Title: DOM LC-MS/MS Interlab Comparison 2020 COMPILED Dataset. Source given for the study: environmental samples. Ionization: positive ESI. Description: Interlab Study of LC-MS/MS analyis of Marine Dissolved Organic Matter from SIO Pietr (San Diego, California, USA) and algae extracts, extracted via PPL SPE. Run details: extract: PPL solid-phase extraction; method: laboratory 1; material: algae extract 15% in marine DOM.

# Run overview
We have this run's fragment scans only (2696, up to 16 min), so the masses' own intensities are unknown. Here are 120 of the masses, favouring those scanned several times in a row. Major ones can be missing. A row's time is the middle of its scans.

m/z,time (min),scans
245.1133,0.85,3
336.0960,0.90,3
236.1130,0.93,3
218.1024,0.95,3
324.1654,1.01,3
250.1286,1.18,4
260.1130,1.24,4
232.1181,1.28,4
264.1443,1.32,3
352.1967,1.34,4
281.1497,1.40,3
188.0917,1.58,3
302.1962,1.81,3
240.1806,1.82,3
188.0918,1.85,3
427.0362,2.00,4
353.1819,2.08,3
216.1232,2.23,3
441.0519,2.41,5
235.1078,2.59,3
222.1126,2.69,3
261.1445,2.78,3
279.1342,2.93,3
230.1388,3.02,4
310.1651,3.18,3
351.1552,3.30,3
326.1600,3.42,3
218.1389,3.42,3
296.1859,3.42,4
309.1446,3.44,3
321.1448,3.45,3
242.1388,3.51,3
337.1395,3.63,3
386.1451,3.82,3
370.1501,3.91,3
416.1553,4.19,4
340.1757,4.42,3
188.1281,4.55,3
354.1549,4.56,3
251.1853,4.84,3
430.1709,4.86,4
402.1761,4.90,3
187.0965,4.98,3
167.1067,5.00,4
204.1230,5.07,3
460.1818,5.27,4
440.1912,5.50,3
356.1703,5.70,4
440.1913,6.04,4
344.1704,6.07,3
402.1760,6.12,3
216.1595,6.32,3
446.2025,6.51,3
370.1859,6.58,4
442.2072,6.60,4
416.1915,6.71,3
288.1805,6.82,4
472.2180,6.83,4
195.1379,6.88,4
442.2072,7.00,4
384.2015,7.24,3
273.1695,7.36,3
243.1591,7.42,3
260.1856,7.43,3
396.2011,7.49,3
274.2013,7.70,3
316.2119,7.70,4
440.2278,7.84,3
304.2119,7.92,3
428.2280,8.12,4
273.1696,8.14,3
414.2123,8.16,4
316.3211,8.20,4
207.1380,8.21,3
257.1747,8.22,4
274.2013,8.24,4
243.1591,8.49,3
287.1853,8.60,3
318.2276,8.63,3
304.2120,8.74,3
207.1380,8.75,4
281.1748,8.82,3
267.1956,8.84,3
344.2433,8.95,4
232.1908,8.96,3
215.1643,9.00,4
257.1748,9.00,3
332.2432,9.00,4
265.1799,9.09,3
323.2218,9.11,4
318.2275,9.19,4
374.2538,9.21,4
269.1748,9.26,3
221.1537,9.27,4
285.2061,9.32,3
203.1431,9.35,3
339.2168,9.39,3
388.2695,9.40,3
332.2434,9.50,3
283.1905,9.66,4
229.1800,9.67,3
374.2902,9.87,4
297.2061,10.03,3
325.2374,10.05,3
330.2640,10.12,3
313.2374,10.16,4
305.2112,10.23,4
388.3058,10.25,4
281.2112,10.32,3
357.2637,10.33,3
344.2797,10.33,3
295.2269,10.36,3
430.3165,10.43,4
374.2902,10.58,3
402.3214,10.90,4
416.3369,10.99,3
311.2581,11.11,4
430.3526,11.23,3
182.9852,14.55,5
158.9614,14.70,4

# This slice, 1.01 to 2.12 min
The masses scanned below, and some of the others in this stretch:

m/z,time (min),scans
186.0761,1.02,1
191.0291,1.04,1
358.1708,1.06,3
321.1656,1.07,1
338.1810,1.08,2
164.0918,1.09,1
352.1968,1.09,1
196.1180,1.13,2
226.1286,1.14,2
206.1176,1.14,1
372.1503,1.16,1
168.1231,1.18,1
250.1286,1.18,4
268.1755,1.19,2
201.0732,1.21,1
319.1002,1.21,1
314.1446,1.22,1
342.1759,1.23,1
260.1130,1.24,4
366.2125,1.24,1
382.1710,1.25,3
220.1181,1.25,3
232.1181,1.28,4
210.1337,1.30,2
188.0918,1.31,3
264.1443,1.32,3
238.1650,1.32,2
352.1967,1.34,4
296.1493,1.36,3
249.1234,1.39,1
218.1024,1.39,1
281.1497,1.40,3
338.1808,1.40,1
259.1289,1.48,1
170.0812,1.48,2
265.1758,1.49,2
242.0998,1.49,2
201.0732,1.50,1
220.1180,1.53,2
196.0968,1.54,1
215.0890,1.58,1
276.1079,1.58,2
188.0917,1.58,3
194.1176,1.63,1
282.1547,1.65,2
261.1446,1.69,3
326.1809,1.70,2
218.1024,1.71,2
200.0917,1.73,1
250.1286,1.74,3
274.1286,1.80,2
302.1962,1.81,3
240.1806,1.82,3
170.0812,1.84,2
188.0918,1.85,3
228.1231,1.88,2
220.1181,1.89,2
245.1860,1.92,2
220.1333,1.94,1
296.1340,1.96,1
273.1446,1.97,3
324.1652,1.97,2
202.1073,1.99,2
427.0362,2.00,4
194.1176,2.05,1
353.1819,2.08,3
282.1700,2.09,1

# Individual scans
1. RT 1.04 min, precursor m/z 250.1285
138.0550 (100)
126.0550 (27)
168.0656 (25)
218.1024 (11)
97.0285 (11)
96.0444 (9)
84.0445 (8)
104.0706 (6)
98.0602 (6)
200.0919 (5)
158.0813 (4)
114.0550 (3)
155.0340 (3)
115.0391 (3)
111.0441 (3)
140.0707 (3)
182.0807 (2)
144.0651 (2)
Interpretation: [M+H]+ of C10H19NO6; a weak lead is COC1OC(CO)C(OC)C(O)C1NC(C)=O or something close to it. (p = 0.50). Class: Organooxygen compounds.
Peak formulas, by exact mass:
218.1024 = C9H16NO5+ loss of CH4O
200.0919 = C9H14NO4+
168.0656 = C8H10NO3+
158.0813 = C7H12NO3+ loss of C3H8O3
138.0550 = C7H8NO2+
126.0550 = C6H8NO2+
104.0706 = C4H10NO2+
98.0602 = C5H8NO+
97.0285 = C5H5O2+
96.0444 = C5H6NO+
84.0445 = C4H6NO+

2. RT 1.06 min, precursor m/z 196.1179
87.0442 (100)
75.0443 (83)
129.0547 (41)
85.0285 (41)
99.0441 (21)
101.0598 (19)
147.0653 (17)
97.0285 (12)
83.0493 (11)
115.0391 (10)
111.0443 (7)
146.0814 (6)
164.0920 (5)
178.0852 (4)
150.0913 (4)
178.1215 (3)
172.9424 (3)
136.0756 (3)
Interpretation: Ion formula C7H18NO5+; adduct and structure open. (p = 1.00). Class: Organooxygen compounds.
Peak formulas, by exact mass:
164.0920 = C6H14NO4+ loss of CH4O
147.0653 = C6H11O4+
129.0547 = C6H9O3+
115.0391 = C5H7O3+
111.0443 = C6H7O2+
101.0598 = C5H9O2+
99.0441 = C5H7O2+
97.0285 = C5H5O2+
87.0442 = C4H7O2+
85.0285 = C4H5O2+
83.0493 = C5H7O+
75.0443 = C3H7O2+

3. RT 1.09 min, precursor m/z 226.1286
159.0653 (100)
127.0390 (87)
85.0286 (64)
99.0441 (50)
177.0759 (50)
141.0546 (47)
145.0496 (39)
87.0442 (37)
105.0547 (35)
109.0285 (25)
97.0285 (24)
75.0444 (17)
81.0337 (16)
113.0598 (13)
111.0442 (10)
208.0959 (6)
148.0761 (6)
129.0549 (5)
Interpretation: Likely formula C8H16O6 ([M+NH4]+, ion C8H20NO6+). (p = 0.99). Class: Organooxygen compounds.
Peak formulas, by exact mass:
177.0759 = C7H13O5+
159.0653 = C7H11O4+
145.0496 = C6H9O4+
141.0546 = C7H9O3+
129.0549 = C6H9O3+
127.0390 = C6H7O3+
113.0598 = C6H9O2+
111.0442 = C6H7O2+
109.0285 = C6H5O2+
105.0547 = C4H9O3+
99.0441 = C5H7O2+
97.0285 = C5H5O2+
87.0442 = C4H7O2+
85.0286 = C4H5O2+
81.0337 = C5H5O+
75.0444 = C3H7O2+

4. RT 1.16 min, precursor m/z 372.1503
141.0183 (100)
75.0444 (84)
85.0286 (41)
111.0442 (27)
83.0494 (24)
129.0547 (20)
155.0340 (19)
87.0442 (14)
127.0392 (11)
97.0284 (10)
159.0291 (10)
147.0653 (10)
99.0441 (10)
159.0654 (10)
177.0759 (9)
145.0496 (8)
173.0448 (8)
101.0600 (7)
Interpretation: [M+NH4]+ of C13H22O11; a weak lead is COC1OC(C(=O)O)C(OC2OC(C)C(O)C(O)C2O)C(O)C1O or something close to it. (p = 0.51). Class: Organooxygen compounds.
Peak formulas, by exact mass:
177.0759 = C7H13O5+
173.0448 = C7H9O5+
159.0654 = C7H11O4+
159.0291 = C6H7O5+
155.0340 = C7H7O4+
147.0653 = C6H11O4+
145.0496 = C6H9O4+
141.0183 = C6H5O4+
129.0547 = C6H9O3+
127.0392 = C6H7O3+
111.0442 = C6H7O2+
101.0600 = C5H9O2+
99.0441 = C5H7O2+
97.0284 = C5H5O2+
87.0442 = C4H7O2+
85.0286 = C4H5O2+
83.0494 = C5H7O+
75.0444 = C3H7O2+

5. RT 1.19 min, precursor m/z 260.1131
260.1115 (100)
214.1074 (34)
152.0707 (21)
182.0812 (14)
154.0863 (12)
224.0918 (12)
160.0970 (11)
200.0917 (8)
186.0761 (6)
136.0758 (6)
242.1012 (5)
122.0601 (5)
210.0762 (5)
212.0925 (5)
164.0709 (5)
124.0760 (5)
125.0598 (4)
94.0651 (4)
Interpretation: Likely formula C11H17NO6 ([M+H]+, ion C11H18NO6+). (p = 0.97). Class: Carboxylic acids and derivatives.
Peak formulas, by exact mass:
260.1115 = C11H18NO6+ precursor
224.0918 = C11H14NO4+ loss of 2 H2O
214.1074 = C10H16NO4+ loss of CH2O2
212.0925 = C10H14NO4+ loss of CH4O2
210.0762 = C10H12NO4+
200.0917 = C9H14NO4+ loss of C2H4O2
186.0761 = C8H12NO4+ loss of C3H6O2
182.0812 = C9H12NO3+ loss of C2H6O3
164.0709 = C9H10NO2+
160.0970 = C7H14NO3+
154.0863 = C8H12NO2+
152.0707 = C8H10NO2+
136.0758 = C8H10NO+
125.0598 = C7H9O2+
124.0760 = C7H10NO+
122.0601 = C7H8NO+
94.0651 = C6H8N+

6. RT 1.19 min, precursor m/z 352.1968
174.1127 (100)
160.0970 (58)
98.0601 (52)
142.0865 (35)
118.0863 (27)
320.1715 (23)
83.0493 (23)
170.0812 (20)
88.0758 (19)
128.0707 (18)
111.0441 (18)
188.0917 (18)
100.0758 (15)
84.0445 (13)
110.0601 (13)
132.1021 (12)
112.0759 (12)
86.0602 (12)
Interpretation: Likely formula C15H29NO8 ([M+H]+, ion C15H30NO8+). (p = 0.96). Class: Organooxygen compounds.
Peak formulas, by exact mass:
320.1715 = C14H26NO7+ loss of CH4O
188.0917 = C8H14NO4+
174.1127 = C8H16NO3+
170.0812 = C8H12NO3+
160.0970 = C7H14NO3+
142.0865 = C7H12NO2+
132.1021 = C6H14NO2+
128.0707 = C6H10NO2+
118.0863 = C5H12NO2+
112.0759 = C6H10NO+
111.0441 = C6H7O2+
110.0601 = C6H8NO+
100.0758 = C5H10NO+
98.0601 = C5H8NO+
88.0758 = C4H10NO+
86.0602 = C4H8NO+
84.0445 = C4H6NO+
83.0493 = C5H7O+

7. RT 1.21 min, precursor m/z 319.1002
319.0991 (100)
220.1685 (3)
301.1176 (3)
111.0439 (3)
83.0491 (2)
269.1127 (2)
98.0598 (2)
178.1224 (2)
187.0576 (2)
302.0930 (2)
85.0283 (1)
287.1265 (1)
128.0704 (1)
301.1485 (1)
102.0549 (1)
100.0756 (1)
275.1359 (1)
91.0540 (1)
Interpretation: Ion formula C11H20NaO9+; adduct and structure open. This ion alone may not settle the call.

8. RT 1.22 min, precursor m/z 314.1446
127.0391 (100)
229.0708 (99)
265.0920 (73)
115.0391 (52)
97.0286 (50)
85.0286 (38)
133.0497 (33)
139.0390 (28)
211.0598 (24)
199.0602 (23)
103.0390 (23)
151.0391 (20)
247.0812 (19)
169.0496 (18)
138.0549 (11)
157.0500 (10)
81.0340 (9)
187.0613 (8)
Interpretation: [M+NH4]+ of C11H20O9; a weak lead is COC(=O)C1(OC)CC(O)C(O)C(C(O)C(O)CO)O1 or something close to it. (p = 0.50). Class: Organooxygen compounds.
Peak formulas, by exact mass:
265.0920 = C10H17O8+
247.0812 = C10H15O7+
229.0708 = C10H13O6+
211.0598 = C10H11O5+
199.0602 = C9H11O5+
169.0496 = C8H9O4+
157.0500 = C7H9O4+
151.0391 = C8H7O3+
139.0390 = C7H7O3+
133.0497 = C5H9O4+
127.0391 = C6H7O3+
115.0391 = C5H7O3+
103.0390 = C4H7O3+
97.0286 = C5H5O2+
85.0286 = C4H5O2+
81.0340 = C5H5O+
Candidates for C11H20O9 [M+NH4]+, with the chance of each:
COC(=O)C1(OC)CC(O)C(O)C(C(O)C(O)CO)O1 (0.20)
something else (0.80)

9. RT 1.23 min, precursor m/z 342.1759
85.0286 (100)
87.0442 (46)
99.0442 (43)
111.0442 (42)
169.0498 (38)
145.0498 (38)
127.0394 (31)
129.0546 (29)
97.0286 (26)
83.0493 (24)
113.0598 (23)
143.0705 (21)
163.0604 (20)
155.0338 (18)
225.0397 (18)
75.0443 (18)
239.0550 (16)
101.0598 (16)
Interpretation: Likely formula C13H24O9 ([M+NH4]+, ion C13H28NO9+). (p = 0.90). Class: Organooxygen compounds.
Peak formulas, by exact mass:
169.0498 = C8H9O4+
163.0604 = C6H11O5+
155.0338 = C7H7O4+
145.0498 = C6H9O4+
143.0705 = C7H11O3+
129.0546 = C6H9O3+
127.0394 = C6H7O3+
113.0598 = C6H9O2+
111.0442 = C6H7O2+
101.0598 = C5H9O2+
99.0442 = C5H7O2+
97.0286 = C5H5O2+
87.0442 = C4H7O2+
85.0286 = C4H5O2+
83.0493 = C5H7O+
75.0443 = C3H7O2+

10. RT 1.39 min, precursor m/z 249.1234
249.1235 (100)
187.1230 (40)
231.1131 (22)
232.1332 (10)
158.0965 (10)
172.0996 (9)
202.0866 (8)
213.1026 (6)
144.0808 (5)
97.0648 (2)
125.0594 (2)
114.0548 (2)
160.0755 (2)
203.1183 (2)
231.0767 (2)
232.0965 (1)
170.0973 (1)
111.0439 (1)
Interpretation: Likely formula C13H16N2O3 ([M+H]+, ion C13H17N2O3+). (p = 0.89).
Peak formulas, by exact mass:
249.1235 = C13H17N2O3+ precursor
231.1131 = C13H15N2O2+ loss of H2O
213.1026 = C13H13N2O+ loss of 2 H2O
203.1183 = C12H15N2O+ loss of CH2O2
202.0866 = C12H12NO2+ loss of CH5NO
187.1230 = C12H15N2+ loss of CH2O3
172.0996 = C11H12N2+•
160.0755 = C10H10NO+ loss of C3H7NO2
158.0965 = C11H12N+ loss of C2H5NO3
144.0808 = C10H10N+
125.0594 = C7H9O2+
114.0548 = C5H8NO2+
97.0648 = C6H9O+

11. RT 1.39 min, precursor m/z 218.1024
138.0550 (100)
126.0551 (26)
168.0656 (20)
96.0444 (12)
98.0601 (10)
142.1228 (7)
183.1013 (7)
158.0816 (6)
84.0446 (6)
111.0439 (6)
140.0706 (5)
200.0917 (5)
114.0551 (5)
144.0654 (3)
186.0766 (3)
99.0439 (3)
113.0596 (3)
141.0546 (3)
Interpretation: Ion formula C9H16NO5+; adduct and structure open. (p = 1.00). Class: Organooxygen compounds. Possibly formed in the source.
Peak formulas, by exact mass:
200.0917 = C9H14NO4+ loss of H2O
168.0656 = C8H10NO3+
158.0816 = C7H12NO3+ loss of C2H4O2
140.0706 = C7H10NO2+ loss of C2H6O3
138.0550 = C7H8NO2+
126.0551 = C6H8NO2+ loss of C3H8O3
114.0551 = C5H8NO2+
111.0439 = C6H7O2+
98.0601 = C5H8NO+
96.0444 = C5H6NO+
84.0446 = C4H6NO+

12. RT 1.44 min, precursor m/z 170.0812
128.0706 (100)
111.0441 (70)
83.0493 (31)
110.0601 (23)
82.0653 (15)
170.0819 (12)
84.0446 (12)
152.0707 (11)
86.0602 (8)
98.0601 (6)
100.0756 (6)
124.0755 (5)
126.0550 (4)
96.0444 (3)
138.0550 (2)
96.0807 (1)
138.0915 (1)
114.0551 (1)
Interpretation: Ion formula C8H12NO3+; adduct and structure open. Possibly formed in the source. (p = 1.00).
Peak formulas, by exact mass:
170.0819 = C8H12NO3+ precursor
152.0707 = C8H10NO2+ loss of H2O
128.0706 = C6H10NO2+ loss of C2H2O
124.0755 = C7H10NO+ loss of CH2O2
111.0441 = C6H7O2+ loss of C2H5NO
110.0601 = C6H8NO+ loss of C2H4O2
100.0756 = C5H10NO+ loss of C3H2O2
98.0601 = C5H8NO+ loss of C3H4O2
86.0602 = C4H8NO+ loss of C4H4O2
84.0446 = C4H6NO+ loss of C4H6O2
83.0493 = C5H7O+ loss of C3H5NO2
82.0653 = C5H8N+ loss of C3H4O3

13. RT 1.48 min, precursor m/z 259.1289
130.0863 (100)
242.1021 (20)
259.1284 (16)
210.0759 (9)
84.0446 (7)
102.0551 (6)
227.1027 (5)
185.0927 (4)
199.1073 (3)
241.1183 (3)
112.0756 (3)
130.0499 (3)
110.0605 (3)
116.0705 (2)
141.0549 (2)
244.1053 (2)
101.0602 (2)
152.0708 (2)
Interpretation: Likely formula C11H18N2O5 ([M+H]+, ion C11H19N2O5+). (p = 0.93). Class: Carboxylic acids and derivatives.
Peak formulas, by exact mass:
259.1284 = C11H19N2O5+ precursor
242.1021 = C11H16NO5+ loss of NH3
227.1027 = C10H15N2O4+ loss of CH4O
210.0759 = C10H12NO4+
185.0927 = C8H13N2O3+ loss of C3H6O2
130.0863 = C6H12NO2+
102.0551 = C4H8NO2+
84.0446 = C4H6NO+
Candidates for C11H18N2O5 [M+H]+, with the chance of each:
COC(=O)C1CCCN1C(=O)CCC(N)C(=O)O (in silico) (0.14)
something else (0.86)

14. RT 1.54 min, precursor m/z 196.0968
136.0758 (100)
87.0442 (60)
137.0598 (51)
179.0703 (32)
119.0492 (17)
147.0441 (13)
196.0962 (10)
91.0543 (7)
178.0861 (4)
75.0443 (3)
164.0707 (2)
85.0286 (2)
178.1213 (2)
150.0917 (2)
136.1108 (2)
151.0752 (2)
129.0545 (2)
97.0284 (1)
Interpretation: Tentative: Tyrosine methyl ester (C10H13NO3, [M+H]+), COC(=O)C(N)Cc1ccc(O)cc1, or a close isomer. (Organic acids and derivatives > Carboxylic acids and derivatives).
Peak formulas, by exact mass:
196.0962 = C10H14NO3+ precursor
179.0703 = C10H11O3+ loss of NH3
151.0752 = C9H11O2+ loss of CH3NO
147.0441 = C9H7O2+
137.0598 = C8H9O2+ loss of C2H5NO
136.0758 = C8H10NO+ loss of C2H4O2
119.0492 = C8H7O+ loss of C2H7NO2
91.0543 = C7H7+

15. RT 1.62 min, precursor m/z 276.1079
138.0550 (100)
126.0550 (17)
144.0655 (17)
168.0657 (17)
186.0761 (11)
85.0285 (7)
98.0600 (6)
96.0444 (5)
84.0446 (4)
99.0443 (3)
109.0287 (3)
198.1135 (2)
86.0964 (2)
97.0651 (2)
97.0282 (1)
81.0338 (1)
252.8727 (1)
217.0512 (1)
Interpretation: Ion formula C11H18NO7+; adduct and structure open. (p = 1.00). Class: Organooxygen compounds.
Peak formulas, by exact mass:
186.0761 = C8H12NO4+ loss of C3H6O3
168.0657 = C8H10NO3+
144.0655 = C6H10NO3+
138.0550 = C7H8NO2+
126.0550 = C6H8NO2+
98.0600 = C5H8NO+
96.0444 = C5H6NO+
85.0285 = C4H5O2+

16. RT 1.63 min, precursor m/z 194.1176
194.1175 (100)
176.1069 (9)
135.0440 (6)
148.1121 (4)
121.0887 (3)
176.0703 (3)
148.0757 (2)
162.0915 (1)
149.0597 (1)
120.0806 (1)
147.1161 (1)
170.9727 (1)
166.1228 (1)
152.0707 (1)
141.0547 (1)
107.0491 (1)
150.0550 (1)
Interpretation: Ion formula C11H16NO2+; adduct and structure open. (p = 1.00).
Peak formulas, by exact mass:
194.1175 = C11H16NO2+ precursor
176.1069 = C11H14NO+ loss of H2O
166.1228 = C10H16NO+ loss of CO
162.0915 = C10H12NO+ loss of CH4O
152.0707 = C8H10NO2+ loss of C3H6
150.0550 = C8H8NO2+ loss of C3H8
149.0597 = C9H9O2+ loss of C2H7N
148.1121 = C10H14N+ loss of CH2O2
148.0757 = C9H10NO+ loss of C2H6O
135.0440 = C8H7O2+ loss of C3H9N
121.0887 = C8H11N+•
120.0806 = C8H10N+ loss of C3H6O2
107.0491 = C7H7O+ loss of C4H9NO

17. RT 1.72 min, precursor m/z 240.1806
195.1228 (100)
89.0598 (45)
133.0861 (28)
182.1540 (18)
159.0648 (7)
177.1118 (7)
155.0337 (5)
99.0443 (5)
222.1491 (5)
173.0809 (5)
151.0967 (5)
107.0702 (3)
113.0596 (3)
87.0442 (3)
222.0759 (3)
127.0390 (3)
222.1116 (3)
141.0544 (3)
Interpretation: Likely formula C10H22O5 ([M+NH4]+, ion C10H26NO5+). (p = 0.90). Class: Organooxygen compounds.
Peak formulas, by exact mass:
195.1228 = C8H19O5+ loss of C2H7N
177.1118 = C8H17O4+
151.0967 = C6H15O4+ loss of C4H11NO
99.0443 = C5H7O2+
89.0598 = C4H9O2+
Candidates for C10H22O5 [M+NH4]+, with the chance of each:
3,6,9,12-Tetraoxatetradecan-1-ol, CCOCCOCCOCCOCCO (0.43)
something else (0.57)

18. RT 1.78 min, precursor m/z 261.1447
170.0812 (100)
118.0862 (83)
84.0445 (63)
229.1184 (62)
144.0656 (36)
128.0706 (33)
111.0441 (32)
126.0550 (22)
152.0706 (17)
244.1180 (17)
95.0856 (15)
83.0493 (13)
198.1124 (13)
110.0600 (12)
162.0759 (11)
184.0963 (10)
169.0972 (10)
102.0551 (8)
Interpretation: Ion formula C11H21N2O5+; adduct and structure open. (p = 0.95).
Peak formulas, by exact mass:
244.1180 = C11H18NO5+ loss of NH3
229.1184 = C10H17N2O4+ loss of CH4O
198.1124 = C10H16NO3+ loss of CH5NO2
184.0963 = C9H14NO3+ loss of C2H7NO2
170.0812 = C8H12NO3+ loss of C3H9NO2
169.0972 = C8H13N2O2+ loss of C3H8O3
162.0759 = C6H12NO4+ loss of C5H9NO
152.0706 = C8H10NO2+
144.0656 = C6H10NO3+
128.0706 = C6H10NO2+
126.0550 = C6H8NO2+
118.0862 = C5H12NO2+
111.0441 = C6H7O2+
110.0600 = C6H8NO+
102.0551 = C4H8NO2+
95.0856 = C7H11+
84.0445 = C4H6NO+
83.0493 = C5H7O+

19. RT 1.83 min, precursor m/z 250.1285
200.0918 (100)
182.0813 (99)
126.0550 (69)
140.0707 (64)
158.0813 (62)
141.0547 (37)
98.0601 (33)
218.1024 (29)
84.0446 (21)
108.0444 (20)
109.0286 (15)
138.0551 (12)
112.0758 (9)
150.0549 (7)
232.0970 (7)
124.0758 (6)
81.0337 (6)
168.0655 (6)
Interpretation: Ion formula C10H20NO6+; adduct and structure open. (p = 1.00). Class: Organooxygen compounds.
Peak formulas, by exact mass:
218.1024 = C9H16NO5+ loss of CH4O
200.0918 = C9H14NO4+
182.0813 = C9H12NO3+
168.0655 = C8H10NO3+
158.0813 = C7H12NO3+ loss of C3H8O3
150.0549 = C8H8NO2+
141.0547 = C7H9O3+
140.0707 = C7H10NO2+
138.0551 = C7H8NO2+
126.0550 = C6H8NO2+
124.0758 = C7H10NO+
112.0758 = C6H10NO+
109.0286 = C6H5O2+
108.0444 = C6H6NO+
98.0601 = C5H8NO+
84.0446 = C4H6NO+
81.0337 = C5H5O+

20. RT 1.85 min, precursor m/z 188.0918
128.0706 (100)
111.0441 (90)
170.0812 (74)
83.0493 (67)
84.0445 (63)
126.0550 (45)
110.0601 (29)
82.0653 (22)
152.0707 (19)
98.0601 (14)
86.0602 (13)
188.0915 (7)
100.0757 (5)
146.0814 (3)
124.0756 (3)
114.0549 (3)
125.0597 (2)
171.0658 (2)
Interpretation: Ion formula C8H14NO4+; adduct and structure open. (p = 1.00). Class: Organooxygen compounds. Possibly formed in the source.
Peak formulas, by exact mass:
188.0915 = C8H14NO4+ precursor
170.0812 = C8H12NO3+ loss of H2O
152.0707 = C8H10NO2+ loss of 2 H2O
128.0706 = C6H10NO2+ loss of C2H4O2
126.0550 = C6H8NO2+ loss of C2H6O2
111.0441 = C6H7O2+ loss of C2H7NO2
110.0601 = C6H8NO+ loss of C2H6O3
100.0757 = C5H10NO+ loss of C3H4O3
98.0601 = C5H8NO+ loss of C3H6O3
86.0602 = C4H8NO+
84.0445 = C4H6NO+
83.0493 = C5H7O+
82.0653 = C5H8N+

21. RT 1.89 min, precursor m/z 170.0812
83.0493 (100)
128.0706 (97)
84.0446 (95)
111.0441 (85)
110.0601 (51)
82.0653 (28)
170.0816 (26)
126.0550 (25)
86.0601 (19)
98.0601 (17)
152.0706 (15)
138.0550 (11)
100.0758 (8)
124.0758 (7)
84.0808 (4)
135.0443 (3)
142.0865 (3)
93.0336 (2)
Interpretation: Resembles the [M+H]+ spectrum of 2-Acetamidophenol (CC(=O)Nc1ccccc1O, m/z 152.0706); the precursor differs by +H2O. 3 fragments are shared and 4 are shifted. That gives C8H12NO3+. The formula is firmer than the structure.
Peak formulas, by exact mass:
170.0816 = C8H12NO3+ precursor
152.0706 = C8H10NO2+ loss of H2O
128.0706 = C6H10NO2+ loss of C2H2O
111.0441 = C6H7O2+ loss of C2H5NO
110.0601 = C6H8NO+ loss of C2H4O2
100.0758 = C5H10NO+ loss of C3H2O2
98.0601 = C5H8NO+ loss of C3H4O2
93.0336 = C6H5O+ loss of C2H7NO2
83.0493 = C5H7O+ loss of C3H5NO2
82.0653 = C5H8N+ loss of C3H4O3

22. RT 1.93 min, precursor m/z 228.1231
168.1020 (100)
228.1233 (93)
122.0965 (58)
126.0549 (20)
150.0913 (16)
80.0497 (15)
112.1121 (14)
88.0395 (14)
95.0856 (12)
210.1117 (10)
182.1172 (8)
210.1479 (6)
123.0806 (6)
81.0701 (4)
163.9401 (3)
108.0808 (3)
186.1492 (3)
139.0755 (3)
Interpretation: Ion formula C11H18NO4+; adduct and structure open. (p = 1.00). Class: Carboxylic acids and derivatives.
Peak formulas, by exact mass:
228.1233 = C11H18NO4+ precursor
210.1117 = C11H16NO3+ loss of H2O
182.1172 = C10H16NO2+ loss of CH2O2
168.1020 = C9H14NO2+ loss of C2H4O2
150.0913 = C9H12NO+ loss of C2H6O3
126.0549 = C6H8NO2+
123.0806 = C8H11O+
122.0965 = C8H12N+
112.1121 = C7H14N+
95.0856 = C7H11+
88.0395 = C3H6NO2+
81.0701 = C6H9+
80.0497 = C5H6N+

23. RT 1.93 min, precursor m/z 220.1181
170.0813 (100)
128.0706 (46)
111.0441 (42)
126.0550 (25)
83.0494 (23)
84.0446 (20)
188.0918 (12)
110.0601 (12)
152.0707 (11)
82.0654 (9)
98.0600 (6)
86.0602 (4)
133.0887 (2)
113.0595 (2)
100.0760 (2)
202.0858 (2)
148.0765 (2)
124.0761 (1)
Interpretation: Likely formula C9H17NO5 ([M+H]+, ion C9H18NO5+). (p = 0.97). Class: Organooxygen compounds.
Peak formulas, by exact mass:
188.0918 = C8H14NO4+ loss of CH4O
170.0813 = C8H12NO3+
152.0707 = C8H10NO2+
128.0706 = C6H10NO2+ loss of C3H8O3
126.0550 = C6H8NO2+
111.0441 = C6H7O2+
110.0601 = C6H8NO+
98.0600 = C5H8NO+
84.0446 = C4H6NO+
83.0494 = C5H7O+
82.0654 = C5H8N+

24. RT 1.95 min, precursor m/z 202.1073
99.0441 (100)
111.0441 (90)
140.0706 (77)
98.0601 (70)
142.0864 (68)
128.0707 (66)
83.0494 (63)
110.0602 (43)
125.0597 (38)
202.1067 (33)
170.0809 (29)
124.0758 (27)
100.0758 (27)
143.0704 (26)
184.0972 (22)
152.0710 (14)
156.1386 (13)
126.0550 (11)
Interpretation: Ion formula C9H16NO4+; adduct and structure open. Possibly formed in the source. (p = 1.00).
Peak formulas, by exact mass:
202.1067 = C9H16NO4+ precursor
184.0972 = C9H14NO3+ loss of H2O
170.0809 = C8H12NO3+ loss of CH4O
152.0710 = C8H10NO2+
143.0704 = C7H11O3+ loss of C2H5NO
142.0864 = C7H12NO2+ loss of C2H4O2
140.0706 = C7H10NO2+ loss of C2H6O2
128.0707 = C6H10NO2+ loss of C3H6O2
126.0550 = C6H8NO2+ loss of C3H8O2
125.0597 = C7H9O2+ loss of C2H7NO2
124.0758 = C7H10NO+ loss of C2H6O3
111.0441 = C6H7O2+ loss of C3H9NO2
110.0602 = C6H8NO+ loss of C3H8O3
100.0758 = C5H10NO+
99.0441 = C5H7O2+
98.0601 = C5H8NO+
83.0494 = C5H7O+

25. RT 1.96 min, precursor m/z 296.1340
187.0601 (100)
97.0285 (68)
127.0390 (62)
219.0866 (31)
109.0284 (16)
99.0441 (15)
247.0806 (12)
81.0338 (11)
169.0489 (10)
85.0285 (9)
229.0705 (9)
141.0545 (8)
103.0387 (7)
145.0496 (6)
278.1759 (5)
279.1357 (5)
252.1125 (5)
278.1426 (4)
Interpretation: Likely formula C11H18O8 ([M+NH4]+, ion C11H22NO8+). (p = 0.98).
Peak formulas, by exact mass:
247.0806 = C10H15O7+
229.0705 = C10H13O6+
219.0866 = C9H15O6+ loss of C2H7NO2
187.0601 = C8H11O5+
169.0489 = C8H9O4+
145.0496 = C6H9O4+
141.0545 = C7H9O3+
127.0390 = C6H7O3+
109.0284 = C6H5O2+
103.0387 = C4H7O3+
99.0441 = C5H7O2+
97.0285 = C5H5O2+
85.0285 = C4H5O2+
81.0338 = C5H5O+

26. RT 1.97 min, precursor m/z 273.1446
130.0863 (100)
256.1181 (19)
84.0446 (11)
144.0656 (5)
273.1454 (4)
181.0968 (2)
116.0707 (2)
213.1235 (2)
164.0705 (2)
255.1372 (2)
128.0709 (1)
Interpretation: Likely formula C12H20N2O5 ([M+H]+, ion C12H21N2O5+). (p = 0.97). Class: Carboxylic acids and derivatives.
Peak formulas, by exact mass:
273.1454 = C12H21N2O5+ precursor
256.1181 = C12H18NO5+ loss of NH3
144.0656 = C6H10NO3+
130.0863 = C6H12NO2+
84.0446 = C4H6NO+
Candidates for C12H20N2O5 [M+H]+, with the chance of each:
COC(=O)C(N)CCC(=O)N1CCCC1C(=O)OC (in silico) (0.17)
something else (0.83)

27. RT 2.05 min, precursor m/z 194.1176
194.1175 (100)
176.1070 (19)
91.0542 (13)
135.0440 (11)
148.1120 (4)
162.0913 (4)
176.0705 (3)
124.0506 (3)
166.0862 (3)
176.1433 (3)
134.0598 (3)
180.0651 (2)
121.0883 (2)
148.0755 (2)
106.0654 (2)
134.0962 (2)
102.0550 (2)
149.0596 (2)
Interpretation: Ion formula C11H16NO2+; adduct and structure open. (p = 1.00).
Peak formulas, by exact mass:
194.1175 = C11H16NO2+ precursor
176.1070 = C11H14NO+ loss of H2O
166.0862 = C9H12NO2+ loss of C2H4
162.0913 = C10H12NO+ loss of CH4O
149.0596 = C9H9O2+ loss of C2H7N
148.1120 = C10H14N+ loss of CH2O2
148.0755 = C9H10NO+ loss of C2H6O
135.0440 = C8H7O2+ loss of C3H9N
134.0962 = C9H12N+ loss of C2H4O2
134.0598 = C8H8NO+ loss of C3H8O
121.0883 = C8H11N+•
106.0654 = C7H8N+ loss of C4H8O2
102.0550 = C4H8NO2+ loss of C7H8
91.0542 = C7H7+

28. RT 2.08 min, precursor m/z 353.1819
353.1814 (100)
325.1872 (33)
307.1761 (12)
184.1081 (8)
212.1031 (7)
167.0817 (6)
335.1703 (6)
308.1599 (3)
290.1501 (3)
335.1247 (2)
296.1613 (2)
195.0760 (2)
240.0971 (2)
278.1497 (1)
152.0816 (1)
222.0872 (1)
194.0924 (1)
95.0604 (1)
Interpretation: Ion formula C16H25N4O5+; adduct and structure open. (p = 1.00).
Peak formulas, by exact mass:
353.1814 = C16H25N4O5+ precursor
325.1872 = C15H25N4O4+ loss of CO
308.1599 = C15H22N3O4+ loss of CH3NO
307.1761 = C15H23N4O3+ loss of CH2O2
296.1613 = C14H22N3O4+ loss of C2H3NO
290.1501 = C15H20N3O3+ loss of CH5NO2
278.1497 = C14H20N3O3+ loss of C2H5NO2
222.0872 = C10H12N3O3+
212.1031 = C9H14N3O3+
195.0760 = C9H11N2O3+
194.0924 = C9H12N3O2+
184.1081 = C8H14N3O2+
167.0817 = C8H11N2O2+
152.0816 = C7H10N3O+

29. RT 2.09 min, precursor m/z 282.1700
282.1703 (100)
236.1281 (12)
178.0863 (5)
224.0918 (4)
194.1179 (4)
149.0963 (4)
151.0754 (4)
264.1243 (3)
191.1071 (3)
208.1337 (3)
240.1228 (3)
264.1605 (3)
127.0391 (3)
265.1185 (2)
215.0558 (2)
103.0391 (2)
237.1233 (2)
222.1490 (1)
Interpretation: Ion formula C15H24NO4+; adduct and structure open. (p = 0.99).
Peak formulas, by exact mass:
282.1703 = C15H24NO4+ precursor
264.1605 = C15H22NO3+ loss of H2O
240.1228 = C12H18NO4+ loss of C3H6
236.1281 = C13H18NO3+ loss of C2H6O
224.0918 = C11H14NO4+ loss of C4H10
222.1490 = C13H20NO2+ loss of C2H4O2
208.1337 = C12H18NO2+ loss of C3H6O2
194.1179 = C11H16NO2+ loss of C4H8O2
191.1071 = C12H15O2+ loss of C3H9NO2
178.0863 = C10H12NO2+
151.0754 = C9H11O2+
149.0963 = C10H13O+
127.0391 = C6H7O3+
103.0391 = C4H7O3+

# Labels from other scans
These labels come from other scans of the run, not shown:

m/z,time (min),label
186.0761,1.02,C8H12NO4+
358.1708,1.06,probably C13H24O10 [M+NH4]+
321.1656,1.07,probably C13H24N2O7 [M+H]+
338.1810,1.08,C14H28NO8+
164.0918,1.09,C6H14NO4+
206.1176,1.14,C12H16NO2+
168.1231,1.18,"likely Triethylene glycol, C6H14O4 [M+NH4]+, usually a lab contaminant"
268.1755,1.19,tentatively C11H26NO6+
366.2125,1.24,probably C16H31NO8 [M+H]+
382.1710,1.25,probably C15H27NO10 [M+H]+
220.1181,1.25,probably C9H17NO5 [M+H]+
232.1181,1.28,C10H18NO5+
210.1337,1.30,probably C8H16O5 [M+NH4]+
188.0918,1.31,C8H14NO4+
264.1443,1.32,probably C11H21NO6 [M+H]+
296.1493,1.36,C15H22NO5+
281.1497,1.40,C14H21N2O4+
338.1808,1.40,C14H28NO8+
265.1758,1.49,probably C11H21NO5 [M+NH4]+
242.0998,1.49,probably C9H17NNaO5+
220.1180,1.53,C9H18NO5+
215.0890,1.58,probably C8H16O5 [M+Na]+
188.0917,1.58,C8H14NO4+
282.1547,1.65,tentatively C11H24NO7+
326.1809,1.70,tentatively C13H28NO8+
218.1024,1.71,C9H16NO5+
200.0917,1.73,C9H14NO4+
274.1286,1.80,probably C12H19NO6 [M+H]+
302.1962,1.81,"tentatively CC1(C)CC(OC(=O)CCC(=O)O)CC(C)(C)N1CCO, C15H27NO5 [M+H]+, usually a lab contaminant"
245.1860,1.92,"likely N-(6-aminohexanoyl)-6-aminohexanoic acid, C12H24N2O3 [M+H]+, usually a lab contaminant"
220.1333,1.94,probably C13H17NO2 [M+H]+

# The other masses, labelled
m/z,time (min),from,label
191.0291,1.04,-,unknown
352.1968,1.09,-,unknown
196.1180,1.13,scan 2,C7H18NO5+
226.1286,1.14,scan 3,probably C8H16O6 [M+NH4]+
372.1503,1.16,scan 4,"tentatively COC1OC(C(=O)O)C(OC2OC(C)C(O)C(O)C2O)C(O)C1O or an isomer, C13H22O11 [M+NH4]+"
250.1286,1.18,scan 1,"tentatively COC1OC(CO)C(OC)C(O)C1NC(C)=O or an isomer, C10H19NO6 [M+H]+"
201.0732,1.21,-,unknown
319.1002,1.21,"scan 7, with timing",probably [M+Na]+ of the molecule that gives 314.1446 (tentatively COC(=O)C1(OC)CC(O)C(O)C(C(O)C(O)CO)O1 or an isomer)
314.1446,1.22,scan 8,"tentatively COC(=O)C1(OC)CC(O)C(O)C(C(O)C(O)CO)O1 or an isomer, C11H20O9 [M+NH4]+"
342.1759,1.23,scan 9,probably C13H24O9 [M+NH4]+
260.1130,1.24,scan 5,probably C11H17NO6 [M+H]+
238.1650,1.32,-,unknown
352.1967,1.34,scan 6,probably C15H29NO8 [M+H]+
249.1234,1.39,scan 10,probably C13H16N2O3 [M+H]+
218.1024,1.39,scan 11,C9H16NO5+
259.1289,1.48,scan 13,probably C11H18N2O5 [M+H]+
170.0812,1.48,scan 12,C8H12NO3+
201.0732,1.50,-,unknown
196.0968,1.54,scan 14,"tentatively Tyrosine methyl ester or an isomer, C10H13NO3 [M+H]+"
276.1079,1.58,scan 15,C11H18NO7+
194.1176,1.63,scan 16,C11H16NO2+
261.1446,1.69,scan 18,C11H21N2O5+
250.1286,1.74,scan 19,C10H20NO6+
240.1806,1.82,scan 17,probably C10H22O5 [M+NH4]+
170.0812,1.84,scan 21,C8H12NO3+
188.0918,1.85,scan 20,C8H14NO4+
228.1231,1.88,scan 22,C11H18NO4+
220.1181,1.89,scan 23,probably C9H17NO5 [M+H]+
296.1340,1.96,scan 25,probably C11H18O8 [M+NH4]+
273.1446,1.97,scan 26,probably C12H20N2O5 [M+H]+
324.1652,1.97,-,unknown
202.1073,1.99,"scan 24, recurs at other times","C9H16NO4+ (perhaps background, or a peak's tail)"
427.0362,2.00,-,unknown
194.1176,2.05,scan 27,C11H16NO2+
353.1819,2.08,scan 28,C16H25N4O5+
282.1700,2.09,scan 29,C15H24NO4+

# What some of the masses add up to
- At 1.22 min, 2 masses probably come from one molecule, tentatively COC(=O)C1(OC)CC(O)C(O)C(C(O)C(O)CO)O1 or an isomer (C11H20O9): 314.1446 [M+NH4]+ and 319.1002 [M+Na]+.